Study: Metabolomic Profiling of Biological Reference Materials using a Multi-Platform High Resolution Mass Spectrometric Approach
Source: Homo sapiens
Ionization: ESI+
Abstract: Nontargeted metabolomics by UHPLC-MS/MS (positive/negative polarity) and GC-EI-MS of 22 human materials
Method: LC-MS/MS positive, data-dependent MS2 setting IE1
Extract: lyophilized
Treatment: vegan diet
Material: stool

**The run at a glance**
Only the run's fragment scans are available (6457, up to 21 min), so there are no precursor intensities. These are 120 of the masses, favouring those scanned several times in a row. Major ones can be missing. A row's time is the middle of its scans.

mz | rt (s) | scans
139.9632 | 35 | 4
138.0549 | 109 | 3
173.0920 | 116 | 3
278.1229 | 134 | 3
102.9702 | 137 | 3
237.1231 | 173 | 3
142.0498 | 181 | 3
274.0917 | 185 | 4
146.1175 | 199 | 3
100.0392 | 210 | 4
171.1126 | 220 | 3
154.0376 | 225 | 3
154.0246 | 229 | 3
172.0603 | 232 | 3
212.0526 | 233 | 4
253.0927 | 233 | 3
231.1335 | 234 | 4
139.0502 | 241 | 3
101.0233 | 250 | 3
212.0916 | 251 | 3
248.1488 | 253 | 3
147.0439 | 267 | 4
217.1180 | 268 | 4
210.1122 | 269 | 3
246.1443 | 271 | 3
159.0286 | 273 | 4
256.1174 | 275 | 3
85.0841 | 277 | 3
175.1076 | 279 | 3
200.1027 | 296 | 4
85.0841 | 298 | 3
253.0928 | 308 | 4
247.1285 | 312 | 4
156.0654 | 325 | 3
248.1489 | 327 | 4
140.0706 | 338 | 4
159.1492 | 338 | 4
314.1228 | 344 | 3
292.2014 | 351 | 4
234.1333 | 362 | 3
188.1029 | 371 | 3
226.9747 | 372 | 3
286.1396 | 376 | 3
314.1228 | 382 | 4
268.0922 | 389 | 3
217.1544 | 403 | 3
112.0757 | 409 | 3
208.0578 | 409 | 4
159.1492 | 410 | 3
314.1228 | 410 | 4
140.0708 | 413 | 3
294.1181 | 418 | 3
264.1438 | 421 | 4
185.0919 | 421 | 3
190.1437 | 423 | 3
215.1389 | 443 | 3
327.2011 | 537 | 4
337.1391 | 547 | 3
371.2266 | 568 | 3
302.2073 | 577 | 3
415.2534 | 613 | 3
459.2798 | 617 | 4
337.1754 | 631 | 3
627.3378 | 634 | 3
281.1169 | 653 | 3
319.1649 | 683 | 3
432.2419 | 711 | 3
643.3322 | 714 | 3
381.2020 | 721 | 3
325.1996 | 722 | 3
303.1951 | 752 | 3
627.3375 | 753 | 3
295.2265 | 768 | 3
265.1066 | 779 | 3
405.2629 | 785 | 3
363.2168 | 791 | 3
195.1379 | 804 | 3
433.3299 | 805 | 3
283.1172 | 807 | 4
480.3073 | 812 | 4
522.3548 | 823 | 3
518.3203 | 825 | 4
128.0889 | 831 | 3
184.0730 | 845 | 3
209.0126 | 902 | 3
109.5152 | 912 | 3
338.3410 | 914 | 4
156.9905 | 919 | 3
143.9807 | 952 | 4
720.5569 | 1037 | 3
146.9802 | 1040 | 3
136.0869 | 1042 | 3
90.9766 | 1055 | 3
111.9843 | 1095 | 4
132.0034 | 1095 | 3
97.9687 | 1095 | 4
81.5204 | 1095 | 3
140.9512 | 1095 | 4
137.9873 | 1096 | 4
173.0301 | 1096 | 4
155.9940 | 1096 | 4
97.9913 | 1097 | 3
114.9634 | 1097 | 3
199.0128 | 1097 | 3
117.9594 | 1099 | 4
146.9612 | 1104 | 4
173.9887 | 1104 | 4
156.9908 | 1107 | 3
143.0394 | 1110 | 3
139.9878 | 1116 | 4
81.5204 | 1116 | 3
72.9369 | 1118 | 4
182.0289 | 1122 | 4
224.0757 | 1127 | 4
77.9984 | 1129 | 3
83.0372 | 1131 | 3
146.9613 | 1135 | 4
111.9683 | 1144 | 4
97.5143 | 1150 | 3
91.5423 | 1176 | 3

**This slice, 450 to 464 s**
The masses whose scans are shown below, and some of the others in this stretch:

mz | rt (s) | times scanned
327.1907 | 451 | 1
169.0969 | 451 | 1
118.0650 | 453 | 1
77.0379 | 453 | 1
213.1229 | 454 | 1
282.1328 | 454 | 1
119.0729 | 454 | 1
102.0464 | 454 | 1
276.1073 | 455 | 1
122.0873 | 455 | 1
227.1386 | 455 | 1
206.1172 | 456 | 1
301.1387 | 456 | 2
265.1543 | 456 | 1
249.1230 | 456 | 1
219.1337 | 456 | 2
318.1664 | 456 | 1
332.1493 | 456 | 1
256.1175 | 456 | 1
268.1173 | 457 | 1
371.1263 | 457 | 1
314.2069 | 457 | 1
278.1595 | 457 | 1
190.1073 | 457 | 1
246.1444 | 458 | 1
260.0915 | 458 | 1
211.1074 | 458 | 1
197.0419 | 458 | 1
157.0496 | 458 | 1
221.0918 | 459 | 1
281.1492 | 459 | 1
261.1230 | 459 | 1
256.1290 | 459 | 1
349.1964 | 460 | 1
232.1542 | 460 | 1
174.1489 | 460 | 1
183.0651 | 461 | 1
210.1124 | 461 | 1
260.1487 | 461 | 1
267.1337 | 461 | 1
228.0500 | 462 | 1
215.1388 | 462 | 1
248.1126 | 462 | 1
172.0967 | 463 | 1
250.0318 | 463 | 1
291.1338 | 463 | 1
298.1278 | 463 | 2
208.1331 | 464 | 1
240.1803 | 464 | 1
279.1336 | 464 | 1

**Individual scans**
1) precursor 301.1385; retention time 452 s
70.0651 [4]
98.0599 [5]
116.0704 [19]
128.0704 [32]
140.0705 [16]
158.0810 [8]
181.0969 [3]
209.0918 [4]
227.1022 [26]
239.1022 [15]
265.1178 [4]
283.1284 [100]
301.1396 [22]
Ion C13H21N2O6+, likely [M+H]+ of C13H20N2O6; structure open. Estimated probability 0.76. Class: Carboxylic acids and derivatives.
Peak formulas, by exact mass:
  98.0599: C5H8NO+
  116.0704: C5H10NO2+
  128.0704: C6H10NO2+
  140.0705: C7H10NO2+
  158.0810: C7H12NO3+
  227.1022: C10H15N2O4+ (loss of C3H6O2)
  239.1022: C11H15N2O4+ (loss of C2H6O2)
  283.1284: C13H19N2O5+ (loss of H2O)
  301.1396: C13H21N2O6+ (precursor)
Chance of each structure for C13H20N2O6 [M+H]+:
  O=C(O)C1CCCN1C(=O)C1CCC(=O)N1CC(O)CO (in silico) 12%
  something else 88%

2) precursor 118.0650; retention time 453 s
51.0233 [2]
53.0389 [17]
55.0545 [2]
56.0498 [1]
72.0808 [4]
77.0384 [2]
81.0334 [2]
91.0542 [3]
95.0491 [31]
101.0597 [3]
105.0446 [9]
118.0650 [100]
Ion formula C8H8N+; adduct and structure open.

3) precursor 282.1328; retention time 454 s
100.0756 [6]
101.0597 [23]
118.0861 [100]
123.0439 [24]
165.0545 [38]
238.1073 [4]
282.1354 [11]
Best ion formula, uncertain: C14H20NO5+. Estimated probability 0.68.
Peak formulas, by exact mass:
  100.0756: C5H10NO+
  101.0597: C5H9O2+
  118.0861: C5H12NO2+
  123.0439: C7H7O2+
  165.0545: C9H9O3+
  282.1354: C14H20NO5+ (precursor)
Chance of each structure for C14H19NO5 [M+H]+:
  CC(C)C(NC(=O)CCc1ccc(O)c(O)c1)C(=O)O (in silico) 11%
  something else 89%

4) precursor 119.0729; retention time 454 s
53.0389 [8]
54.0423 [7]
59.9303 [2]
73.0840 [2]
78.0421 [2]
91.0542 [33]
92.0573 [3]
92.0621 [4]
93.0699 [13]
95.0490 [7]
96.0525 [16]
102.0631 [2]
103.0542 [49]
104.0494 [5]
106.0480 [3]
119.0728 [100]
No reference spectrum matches. No confident formula. Low-mass fragments fit 104.0494 C7H6N+, 103.0542 C8H7+, 91.0542 C7H7+, 53.0389 C4H5+.

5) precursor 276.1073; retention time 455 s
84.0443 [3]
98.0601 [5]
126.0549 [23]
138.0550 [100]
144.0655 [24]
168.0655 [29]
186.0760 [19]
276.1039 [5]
Ion formula C11H18NO7+; adduct and structure open. Estimated probability 1.00. Class: Organooxygen compounds.
Peak formulas, by exact mass:
  98.0601: C5H8NO+
  126.0549: C6H8NO2+
  138.0550: C7H8NO2+
  144.0655: C6H10NO3+
  168.0655: C8H10NO3+
  186.0760: C8H12NO4+ (loss of C3H6O3)

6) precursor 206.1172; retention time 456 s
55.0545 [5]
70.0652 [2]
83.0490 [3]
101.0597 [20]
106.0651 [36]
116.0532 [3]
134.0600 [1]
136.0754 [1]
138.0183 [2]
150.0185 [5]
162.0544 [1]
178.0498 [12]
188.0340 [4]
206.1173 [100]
Ion formula C12H16NO2+; adduct and structure open. Estimated probability 0.99.
Peak formulas, by exact mass:
  55.0545: C4H7+
  70.0652: C4H8N+
  83.0490: C5H7O+
  101.0597: C5H9O2+
  106.0651: C7H8N+
  206.1173: C12H16NO2+ (precursor)

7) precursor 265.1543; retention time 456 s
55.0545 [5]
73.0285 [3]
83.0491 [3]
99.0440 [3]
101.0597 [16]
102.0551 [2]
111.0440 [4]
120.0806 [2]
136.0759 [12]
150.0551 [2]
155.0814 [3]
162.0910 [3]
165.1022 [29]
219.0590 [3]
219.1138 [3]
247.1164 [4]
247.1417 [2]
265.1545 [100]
Ion formula C14H21N2O3+; adduct and structure open. Estimated probability 0.96.
Peak formulas, by exact mass:
  55.0545: C4H7+
  73.0285: C3H5O2+
  83.0491: C5H7O+
  99.0440: C5H7O2+
  101.0597: C5H9O2+
  102.0551: C4H8NO2+
  111.0440: C6H7O2+
  120.0806: C8H10N+
  136.0759: C8H10NO+
  150.0551: C8H8NO2+
  155.0814: C7H11N2O2+
  162.0910: C10H12NO+
  165.1022: C9H13N2O+
  265.1545: C14H21N2O3+ (precursor)

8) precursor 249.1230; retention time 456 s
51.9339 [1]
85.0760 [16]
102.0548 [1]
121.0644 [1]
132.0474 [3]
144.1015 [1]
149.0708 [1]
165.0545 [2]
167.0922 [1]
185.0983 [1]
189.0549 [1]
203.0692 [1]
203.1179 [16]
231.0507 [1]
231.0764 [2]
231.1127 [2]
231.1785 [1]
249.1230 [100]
Ion formula C13H17N2O3+; adduct and structure open. Estimated probability 0.99.
Peak formulas, by exact mass:
  85.0760: C4H9N2+
  102.0548: C4H8NO2+
  121.0644: C8H9O+
  144.1015: C7H14NO2+
  149.0708: C8H9N2O+
  165.0545: C9H9O3+ (loss of C4H8N2)
  189.0549: C11H9O3+ (loss of C2H8N2)
  203.1179: C12H15N2O+ (loss of CH2O2)
  231.1127: C13H15N2O2+ (loss of H2O)
  249.1230: C13H17N2O3+ (precursor)

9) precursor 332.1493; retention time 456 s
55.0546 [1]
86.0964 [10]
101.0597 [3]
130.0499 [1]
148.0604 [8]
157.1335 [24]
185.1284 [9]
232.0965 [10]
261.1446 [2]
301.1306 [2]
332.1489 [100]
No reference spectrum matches. No confident formula. Low-mass fragments fit 157.1335 C8H17N2O+, 148.0604 C5H10NO4+, 101.0597 C5H9O2+, 86.0964 C5H12N+.

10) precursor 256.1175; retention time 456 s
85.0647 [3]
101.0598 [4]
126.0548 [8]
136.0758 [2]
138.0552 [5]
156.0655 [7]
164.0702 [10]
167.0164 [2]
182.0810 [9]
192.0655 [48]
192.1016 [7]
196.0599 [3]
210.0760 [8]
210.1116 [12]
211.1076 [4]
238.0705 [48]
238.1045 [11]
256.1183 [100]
Ion C12H18NO5+, likely [M+H]+ of C12H17NO5; structure open. Estimated probability 0.73.
Peak formulas, by exact mass:
  85.0647: C5H9O+
  101.0598: C5H9O2+
  126.0548: C6H8NO2+
  136.0758: C8H10NO+
  138.0552: C7H8NO2+
  156.0655: C7H10NO3+
  164.0702: C9H10NO2+ (loss of C3H8O3)
  182.0810: C9H12NO3+ (loss of C3H6O2)
  192.0655: C10H10NO3+
  192.1016: C11H14NO2+ (loss of CH2O2 + H2O)
  196.0599: C9H10NO4+ (loss of C3H8O)
  210.0760: C10H12NO4+ (loss of C2H6O)
  210.1116: C11H16NO3+ (loss of CH2O2)
  256.1183: C12H18NO5+ (precursor)

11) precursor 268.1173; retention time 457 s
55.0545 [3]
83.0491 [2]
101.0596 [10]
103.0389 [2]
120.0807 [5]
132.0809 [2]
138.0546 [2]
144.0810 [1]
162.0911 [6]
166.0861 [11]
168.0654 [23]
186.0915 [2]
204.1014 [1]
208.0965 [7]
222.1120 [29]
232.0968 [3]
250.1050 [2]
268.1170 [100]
Ion C13H18NO5+, likely [M+H]+ of C13H17NO5; structure open. Estimated probability 0.74.
Peak formulas, by exact mass:
  55.0545: C4H7+
  83.0491: C5H7O+
  101.0596: C5H9O2+
  103.0389: C4H7O3+
  120.0807: C8H10N+
  132.0809: C9H10N+
  138.0546: C7H8NO2+
  144.0810: C10H10N+
  162.0911: C10H12NO+
  166.0861: C9H12NO2+
  168.0654: C8H10NO3+
  186.0915: C12H12NO+
  204.1014: C12H14NO2+ (loss of CH2O2 + H2O)
  208.0965: C11H14NO3+ (loss of C2H4O2)
  222.1120: C12H16NO3+ (loss of CH2O2)
  232.0968: C13H14NO3+ (loss of 2 H2O)
  268.1170: C13H18NO5+ (precursor)

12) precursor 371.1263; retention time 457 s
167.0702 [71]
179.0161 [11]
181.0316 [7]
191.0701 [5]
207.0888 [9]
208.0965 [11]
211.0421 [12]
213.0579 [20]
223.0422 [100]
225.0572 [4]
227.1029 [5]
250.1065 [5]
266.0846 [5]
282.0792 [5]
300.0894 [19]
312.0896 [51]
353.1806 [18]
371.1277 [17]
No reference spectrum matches. Ranked ion formulas (unconfirmed): C16H23N2O6S+ 0.17.

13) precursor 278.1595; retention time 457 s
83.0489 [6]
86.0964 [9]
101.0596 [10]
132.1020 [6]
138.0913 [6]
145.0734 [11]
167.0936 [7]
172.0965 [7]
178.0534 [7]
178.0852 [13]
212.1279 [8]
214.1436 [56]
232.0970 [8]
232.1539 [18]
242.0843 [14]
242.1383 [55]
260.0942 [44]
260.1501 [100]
Ion C12H24NO6+, likely [M+H]+ of C12H23NO6; structure open. Estimated probability 0.80. Class: Carboxylic acids and derivatives.
Peak formulas, by exact mass:
  83.0489: C5H7O+
  86.0964: C5H12N+
  101.0596: C5H9O2+
  132.1020: C6H14NO2+
  138.0913: C8H12NO+
  172.0965: C8H14NO3+
  178.0852: C10H12NO2+
  212.1279: C11H18NO3+
  214.1436: C11H20NO3+ (loss of CH2O2 + H2O)
  232.1539: C11H22NO4+ (loss of CH2O2)
  242.1383: C12H20NO4+ (loss of 2 H2O)
  260.1501: C12H22NO5+ (loss of H2O)

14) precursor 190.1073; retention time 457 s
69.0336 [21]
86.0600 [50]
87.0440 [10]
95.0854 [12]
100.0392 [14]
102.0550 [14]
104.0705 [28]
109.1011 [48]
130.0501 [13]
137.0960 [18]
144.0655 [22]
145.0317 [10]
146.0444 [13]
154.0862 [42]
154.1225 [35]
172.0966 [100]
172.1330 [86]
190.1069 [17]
Ion formula C8H16NO4+; adduct and structure open. Estimated probability 1.00.
Peak formulas, by exact mass:
  69.0336: C4H5O+
  86.0600: C4H8NO+
  87.0440: C4H7O2+
  95.0854: C7H11+ (loss of CH5NO4)
  100.0392: C4H6NO2+ (loss of C4H10O2)
  102.0550: C4H8NO2+ (loss of C4H8O2)
  104.0705: C4H10NO2+ (loss of C4H6O2)
  130.0501: C5H8NO3+ (loss of C3H8O)
  144.0655: C6H10NO3+ (loss of C2H6O)
  146.0444: C5H8NO4+ (loss of C3H8)
  154.0862: C8H12NO2+ (loss of 2 H2O)
  172.0966: C8H14NO3+ (loss of H2O)
  190.1069: C8H16NO4+ (precursor)

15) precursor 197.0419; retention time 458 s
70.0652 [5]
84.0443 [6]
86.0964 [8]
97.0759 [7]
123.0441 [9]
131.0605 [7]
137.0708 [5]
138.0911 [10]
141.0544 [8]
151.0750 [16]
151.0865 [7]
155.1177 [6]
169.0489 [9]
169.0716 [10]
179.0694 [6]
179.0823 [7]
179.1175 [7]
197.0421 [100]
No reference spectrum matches. No confident formula. Low-mass fragments fit 141.0544 C7H9O3+.

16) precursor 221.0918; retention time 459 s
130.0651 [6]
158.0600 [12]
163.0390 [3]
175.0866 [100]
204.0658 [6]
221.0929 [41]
Ion C11H13N2O3+, likely [M+H]+ of C11H12N2O3; structure open. Estimated probability 0.96. Class: Indoles and derivatives.
Peak formulas, by exact mass:
  130.0651: C9H8N+ (loss of C2H5NO3)
  158.0600: C10H8NO+ (loss of CH5NO2)
  175.0866: C10H11N2O+ (loss of CH2O2)
  204.0658: C11H10NO3+ (loss of NH3)
  221.0929: C11H13N2O3+ (precursor)
Chance of each structure for C11H12N2O3 [M+H]+:
  Oxindolylalanine, NC(CC1C(=O)Nc2ccccc21)C(=O)O 59%
  O=C(O)C1CC2c3ccccc3NOC2N1 4%
  2-(3-amino-2-oxo-3,4-dihydro-1H-quinolin-4-yl)acetic acid, NC1C(=O)Nc2ccccc2C1CC(=O)O 4%
  O=C(O)C1CC2(O)c3ccccc3NC2N1 3%
  something else 30%

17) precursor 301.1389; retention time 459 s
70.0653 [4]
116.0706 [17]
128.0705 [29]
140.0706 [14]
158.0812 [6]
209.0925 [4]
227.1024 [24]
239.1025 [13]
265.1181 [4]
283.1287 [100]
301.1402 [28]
Ion C13H21N2O6+, likely [M+H]+ of C13H20N2O6; structure open. Estimated probability 0.75. Class: Carboxylic acids and derivatives.
Peak formulas, by exact mass:
  116.0706: C5H10NO2+
  128.0705: C6H10NO2+
  140.0706: C7H10NO2+
  158.0812: C7H12NO3+
  227.1024: C10H15N2O4+ (loss of C3H6O2)
  239.1025: C11H15N2O4+ (loss of C2H6O2)
  283.1287: C13H19N2O5+ (loss of H2O)
  301.1402: C13H21N2O6+ (precursor)
Chance of each structure for C13H20N2O6 [M+H]+:
  O=C(O)C1CCCN1C(=O)C1CCC(=O)N1CC(O)CO (in silico) 12%
  something else 88%

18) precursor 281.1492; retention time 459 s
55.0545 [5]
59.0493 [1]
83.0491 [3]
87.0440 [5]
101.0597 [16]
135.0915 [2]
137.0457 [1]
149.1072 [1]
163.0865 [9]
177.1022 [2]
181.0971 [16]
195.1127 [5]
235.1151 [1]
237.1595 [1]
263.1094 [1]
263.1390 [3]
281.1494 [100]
Best ion formula, uncertain: C14H21N2O4+. Estimated probability 0.65.
Peak formulas, by exact mass:
  55.0545: C4H7+
  59.0493: C3H7O+
  83.0491: C5H7O+
  87.0440: C4H7O2+
  101.0597: C5H9O2+
  135.0915: C8H11N2+
  149.1072: C9H13N2+
  163.0865: C9H11N2O+
  177.1022: C10H13N2O+
  181.0971: C9H13N2O2+
  195.1127: C10H15N2O2+ (loss of C4H6O2)
  237.1595: C13H21N2O2+ (loss of CO2)
  263.1390: C14H19N2O3+ (loss of H2O)
  281.1494: C14H21N2O4+ (precursor)

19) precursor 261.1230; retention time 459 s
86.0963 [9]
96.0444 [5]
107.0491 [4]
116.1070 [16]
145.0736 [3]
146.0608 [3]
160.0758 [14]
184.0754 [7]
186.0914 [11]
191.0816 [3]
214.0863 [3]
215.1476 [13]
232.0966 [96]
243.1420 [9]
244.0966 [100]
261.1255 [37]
Ion C14H17N2O3+, likely [M+H]+ of C14H16N2O3; structure open. Estimated probability 0.95. Class: Harmala alkaloids.
Peak formulas, by exact mass:
  86.0963: C5H12N+
  96.0444: C5H6NO+
  160.0758: C10H10NO+
  184.0754: C12H10NO+ (loss of C2H7NO2)
  186.0914: C12H12NO+ (loss of C2H5NO2)
  232.0966: C13H14NO3+ (loss of CH3N)
  244.0966: C14H14NO3+ (loss of NH3)
  261.1255: C14H17N2O3+ (precursor)
Chance of each structure for C14H16N2O3 [M+H]+:
  O=C(O)CCC1NCCc2c1[nH]c1ccc(O)cc21 (in silico) 15%
  COC(=O)C1(C)NCCc2c1[nH]c1ccc(O)cc21 5%
  something else 80%

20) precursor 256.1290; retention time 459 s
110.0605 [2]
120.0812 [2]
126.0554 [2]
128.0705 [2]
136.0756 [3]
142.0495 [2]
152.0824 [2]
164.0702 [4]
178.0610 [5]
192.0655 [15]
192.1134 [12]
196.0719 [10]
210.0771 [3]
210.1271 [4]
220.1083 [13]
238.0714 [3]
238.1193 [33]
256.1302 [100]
Ion C11H18N3O4+, likely [M+H]+ of C11H17N3O4; structure open. Estimated probability 0.96.
Peak formulas, by exact mass:
  110.0605: C6H8NO+
  120.0812: C8H10N+
  126.0554: C6H8NO2+
  128.0705: C6H10NO2+
  136.0756: C8H10NO+
  142.0495: C6H8NO3+
  152.0824: C7H10N3O+
  164.0702: C9H10NO2+ (loss of C2H8N2O2)
  178.0610: C8H8N3O2+
  192.0655: C10H10NO3+
  192.1134: C10H14N3O+ (loss of CH2O2 + H2O)
  196.0719: C8H10N3O3+ (loss of C3H8O)
  220.1083: C11H14N3O2+ (loss of 2 H2O)
  238.1193: C11H16N3O3+ (loss of H2O)
  256.1302: C11H18N3O4+ (precursor)

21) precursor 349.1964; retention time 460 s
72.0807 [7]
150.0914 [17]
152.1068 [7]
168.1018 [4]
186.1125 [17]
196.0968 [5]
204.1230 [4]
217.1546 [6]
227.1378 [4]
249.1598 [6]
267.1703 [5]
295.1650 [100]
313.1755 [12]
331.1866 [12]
Best ion formula, uncertain: C15H29N2O7+. Estimated probability 0.66.
Peak formulas, by exact mass:
  72.0807: C4H10N+
  150.0914: C9H12NO+
  152.1068: C9H14NO+
  168.1018: C9H14NO2+
  186.1125: C9H16NO3+
  217.1546: C10H21N2O3+
  249.1598: C14H21N2O2+
  267.1703: C14H23N2O3+
  295.1650: C15H23N2O4+ (loss of 3 H2O)
  313.1755: C15H25N2O5+ (loss of 2 H2O)
  331.1866: C15H27N2O6+ (loss of H2O)

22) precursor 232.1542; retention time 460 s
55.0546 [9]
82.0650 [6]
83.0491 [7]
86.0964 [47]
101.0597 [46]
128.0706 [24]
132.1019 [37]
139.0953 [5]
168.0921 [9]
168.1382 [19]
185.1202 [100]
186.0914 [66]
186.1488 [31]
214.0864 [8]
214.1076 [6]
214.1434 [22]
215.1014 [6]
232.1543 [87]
Ion formula C11H22NO4+; adduct and structure open. Estimated probability 0.99. Class: Carboxylic acids and derivatives.
Peak formulas, by exact mass:
  55.0546: C4H7+
  82.0650: C5H8N+
  83.0491: C5H7O+
  86.0964: C5H12N+
  101.0597: C5H9O2+
  128.0706: C6H10NO2+
  132.1019: C6H14NO2+
  168.1382: C10H18NO+ (loss of CH2O2 + H2O)
  186.1488: C10H20NO2+ (loss of CH2O2)
  214.1434: C11H20NO3+ (loss of H2O)
  232.1543: C11H22NO4+ (precursor)

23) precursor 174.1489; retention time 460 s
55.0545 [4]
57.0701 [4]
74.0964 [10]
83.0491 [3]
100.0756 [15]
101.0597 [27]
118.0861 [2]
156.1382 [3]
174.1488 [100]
Ion C9H20NO2+, likely [M+H]+ of C9H19NO2; structure open. Estimated probability 0.98.
Peak formulas, by exact mass:
  55.0545: C4H7+
  57.0701: C4H9+
  74.0964: C4H12N+
  83.0491: C5H7O+
  100.0756: C5H10NO+ (loss of C4H10O)
  101.0597: C5H9O2+ (loss of C4H11N)
  118.0861: C5H12NO2+ (loss of C4H8)
  156.1382: C9H18NO+ (loss of H2O)
  174.1488: C9H20NO2+ (precursor)

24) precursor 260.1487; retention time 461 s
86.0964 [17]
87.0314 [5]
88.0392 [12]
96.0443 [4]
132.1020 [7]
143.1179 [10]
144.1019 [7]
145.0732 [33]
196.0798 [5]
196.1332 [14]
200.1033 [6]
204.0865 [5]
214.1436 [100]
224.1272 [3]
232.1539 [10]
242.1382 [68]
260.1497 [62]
Comes out with scan 13, and together they fit one molecule, C12H23NO6, as [M+H]+ there and [M+H-H2O]+ here. The ion is then C12H22NO5+.
Peak formulas, by exact mass:
  86.0964: C5H12N+
  88.0392: C3H6NO2+
  96.0443: C5H6NO+
  132.1020: C6H14NO2+
  144.1019: C7H14NO2+
  196.1332: C11H18NO2+ (loss of CH2O2 + H2O)
  204.0865: C8H14NO5+ (loss of C4H8)
  214.1436: C11H20NO3+ (loss of CH2O2)
  232.1539: C11H22NO4+ (loss of CO)
  242.1382: C12H20NO4+ (loss of H2O)
  260.1497: C12H22NO5+ (precursor)

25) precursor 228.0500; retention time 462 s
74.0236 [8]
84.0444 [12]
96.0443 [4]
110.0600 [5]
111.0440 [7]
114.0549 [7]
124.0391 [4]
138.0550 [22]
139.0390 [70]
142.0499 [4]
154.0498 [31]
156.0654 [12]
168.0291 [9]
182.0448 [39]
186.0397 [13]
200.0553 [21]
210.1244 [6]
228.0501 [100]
Ion formula C9H10NO6+; adduct and structure open. Estimated probability 0.99. Class: Carboxylic acids and derivatives.
Peak formulas, by exact mass:
  74.0236: C2H4NO2+
  84.0444: C4H6NO+
  96.0443: C5H6NO+
  110.0600: C6H8NO+
  111.0440: C6H7O2+
  114.0549: C5H8NO2+
  124.0391: C6H6NO2+
  138.0550: C7H8NO2+ (loss of C2H2O4)
  139.0390: C7H7O3+ (loss of C2H3NO3)
  142.0499: C6H8NO3+ (loss of C3H2O3)
  154.0498: C7H8NO3+ (loss of C2H2O3)
  156.0654: C7H10NO3+ (loss of C2O3)
  168.0291: C7H6NO4+ (loss of C2H4O2)
  182.0448: C8H8NO4+ (loss of CH2O2)
  186.0397: C7H8NO5+ (loss of C2H2O)
  200.0553: C8H10NO5+ (loss of CO)
  228.0501: C9H10NO6+ (precursor)

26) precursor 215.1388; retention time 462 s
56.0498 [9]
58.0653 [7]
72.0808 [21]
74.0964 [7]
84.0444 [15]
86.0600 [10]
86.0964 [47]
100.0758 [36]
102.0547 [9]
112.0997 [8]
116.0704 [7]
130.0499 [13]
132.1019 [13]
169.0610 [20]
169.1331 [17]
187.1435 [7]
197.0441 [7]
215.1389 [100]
Ion formula C10H19N2O3+; adduct and structure open. Estimated probability 0.99. Class: Carboxylic acids and derivatives.
Peak formulas, by exact mass:
  56.0498: C3H6N+
  58.0653: C3H8N+
  72.0808: C4H10N+
  74.0964: C4H12N+
  84.0444: C4H6NO+
  86.0600: C4H8NO+
  86.0964: C5H12N+
  100.0758: C5H10NO+
  102.0547: C4H8NO2+
  116.0704: C5H10NO2+ (loss of C5H9NO)
  130.0499: C5H8NO3+ (loss of C5H11N)
  132.1019: C6H14NO2+ (loss of C4H5NO)
  169.1331: C9H17N2O+ (loss of CH2O2)
  187.1435: C9H19N2O2+ (loss of CO)
  215.1389: C10H19N2O3+ (precursor)

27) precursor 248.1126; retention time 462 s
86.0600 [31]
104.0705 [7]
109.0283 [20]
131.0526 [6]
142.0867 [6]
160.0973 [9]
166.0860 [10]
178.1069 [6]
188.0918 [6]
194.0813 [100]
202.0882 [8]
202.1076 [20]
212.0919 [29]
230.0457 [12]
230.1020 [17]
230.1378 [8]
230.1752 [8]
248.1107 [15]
Ion C10H18NO6+, likely [M+H]+ of C10H17NO6; structure open. Estimated probability 0.90. Class: Carboxylic acids and derivatives.
Peak formulas, by exact mass:
  86.0600: C4H8NO+
  104.0705: C4H10NO2+
  109.0283: C6H5O2+
  142.0867: C7H12NO2+
  160.0973: C7H14NO3+ (loss of C3H4O3)
  166.0860: C9H12NO2+
  178.1069: C7H16NO4+ (loss of C3H2O2)
  188.0918: C8H14NO4+ (loss of C2H4O2)
  194.0813: C10H12NO3+ (loss of 3 H2O)
  202.1076: C9H16NO4+ (loss of CH2O2)
  212.0919: C10H14NO4+ (loss of 2 H2O)
  230.1020: C10H16NO5+ (loss of H2O)
  248.1107: C10H18NO6+ (precursor)
Chance of each structure for C10H17NO6 [M+H]+:
  CC(O)(CC(=O)O)CC(=O)NCCCC(=O)O (in silico) 13%
  something else 87%

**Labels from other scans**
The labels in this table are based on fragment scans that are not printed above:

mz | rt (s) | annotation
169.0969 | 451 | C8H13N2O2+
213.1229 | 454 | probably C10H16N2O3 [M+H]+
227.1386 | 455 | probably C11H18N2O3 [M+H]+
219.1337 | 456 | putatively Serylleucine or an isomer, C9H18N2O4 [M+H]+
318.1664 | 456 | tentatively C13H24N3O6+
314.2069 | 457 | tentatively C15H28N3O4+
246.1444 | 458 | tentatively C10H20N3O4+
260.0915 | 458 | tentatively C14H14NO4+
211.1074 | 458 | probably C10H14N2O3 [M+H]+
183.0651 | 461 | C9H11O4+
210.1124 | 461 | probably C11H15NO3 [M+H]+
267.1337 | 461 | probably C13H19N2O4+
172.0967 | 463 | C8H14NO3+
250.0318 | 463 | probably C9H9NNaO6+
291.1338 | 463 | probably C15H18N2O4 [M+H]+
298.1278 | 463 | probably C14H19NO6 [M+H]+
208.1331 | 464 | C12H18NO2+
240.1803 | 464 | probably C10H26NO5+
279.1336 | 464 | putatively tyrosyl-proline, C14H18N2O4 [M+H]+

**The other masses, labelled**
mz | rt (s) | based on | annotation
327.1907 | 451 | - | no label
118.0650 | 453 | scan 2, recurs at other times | probably C8H8N+ (perhaps background, or a peak's tail)
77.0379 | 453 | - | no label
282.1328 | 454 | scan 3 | tentatively C14H20NO5+
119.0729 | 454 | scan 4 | no label
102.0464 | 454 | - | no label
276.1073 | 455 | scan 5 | C11H18NO7+
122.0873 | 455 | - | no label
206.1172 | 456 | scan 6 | C12H16NO2+
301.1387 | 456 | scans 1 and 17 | probably C13H20N2O6 [M+H]+
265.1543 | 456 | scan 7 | C14H21N2O3+
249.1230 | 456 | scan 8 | C13H17N2O3+
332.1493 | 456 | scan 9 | no label
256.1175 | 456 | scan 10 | probably C12H17NO5 [M+H]+
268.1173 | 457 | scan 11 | probably C13H17NO5 [M+H]+
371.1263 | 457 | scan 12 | no label
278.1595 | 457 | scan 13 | probably C12H23NO6 [M+H]+
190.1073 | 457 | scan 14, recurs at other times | C8H16NO4+ (perhaps background, or a peak's tail)
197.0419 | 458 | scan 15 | no label
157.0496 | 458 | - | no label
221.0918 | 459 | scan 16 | probably C11H12N2O3 [M+H]+
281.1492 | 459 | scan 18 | tentatively C14H21N2O4+
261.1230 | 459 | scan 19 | probably C14H16N2O3 [M+H]+
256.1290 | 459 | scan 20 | probably C11H17N3O4 [M+H]+
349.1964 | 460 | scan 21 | tentatively C15H29N2O7+
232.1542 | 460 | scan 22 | C11H22NO4+
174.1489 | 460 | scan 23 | probably C9H19NO2 [M+H]+
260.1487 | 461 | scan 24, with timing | probably [M+H-H2O]+ of the molecule that gives 278.1595 (C12H23NO6)
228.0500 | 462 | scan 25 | C9H10NO6+
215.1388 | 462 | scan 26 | C10H19N2O3+
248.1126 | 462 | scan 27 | probably C10H17NO6 [M+H]+

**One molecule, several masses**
- At 457 s, 2 masses probably come from one molecule, C12H23NO6: 278.1595 [M+H]+ and 260.1487 [M+H-H2O]+.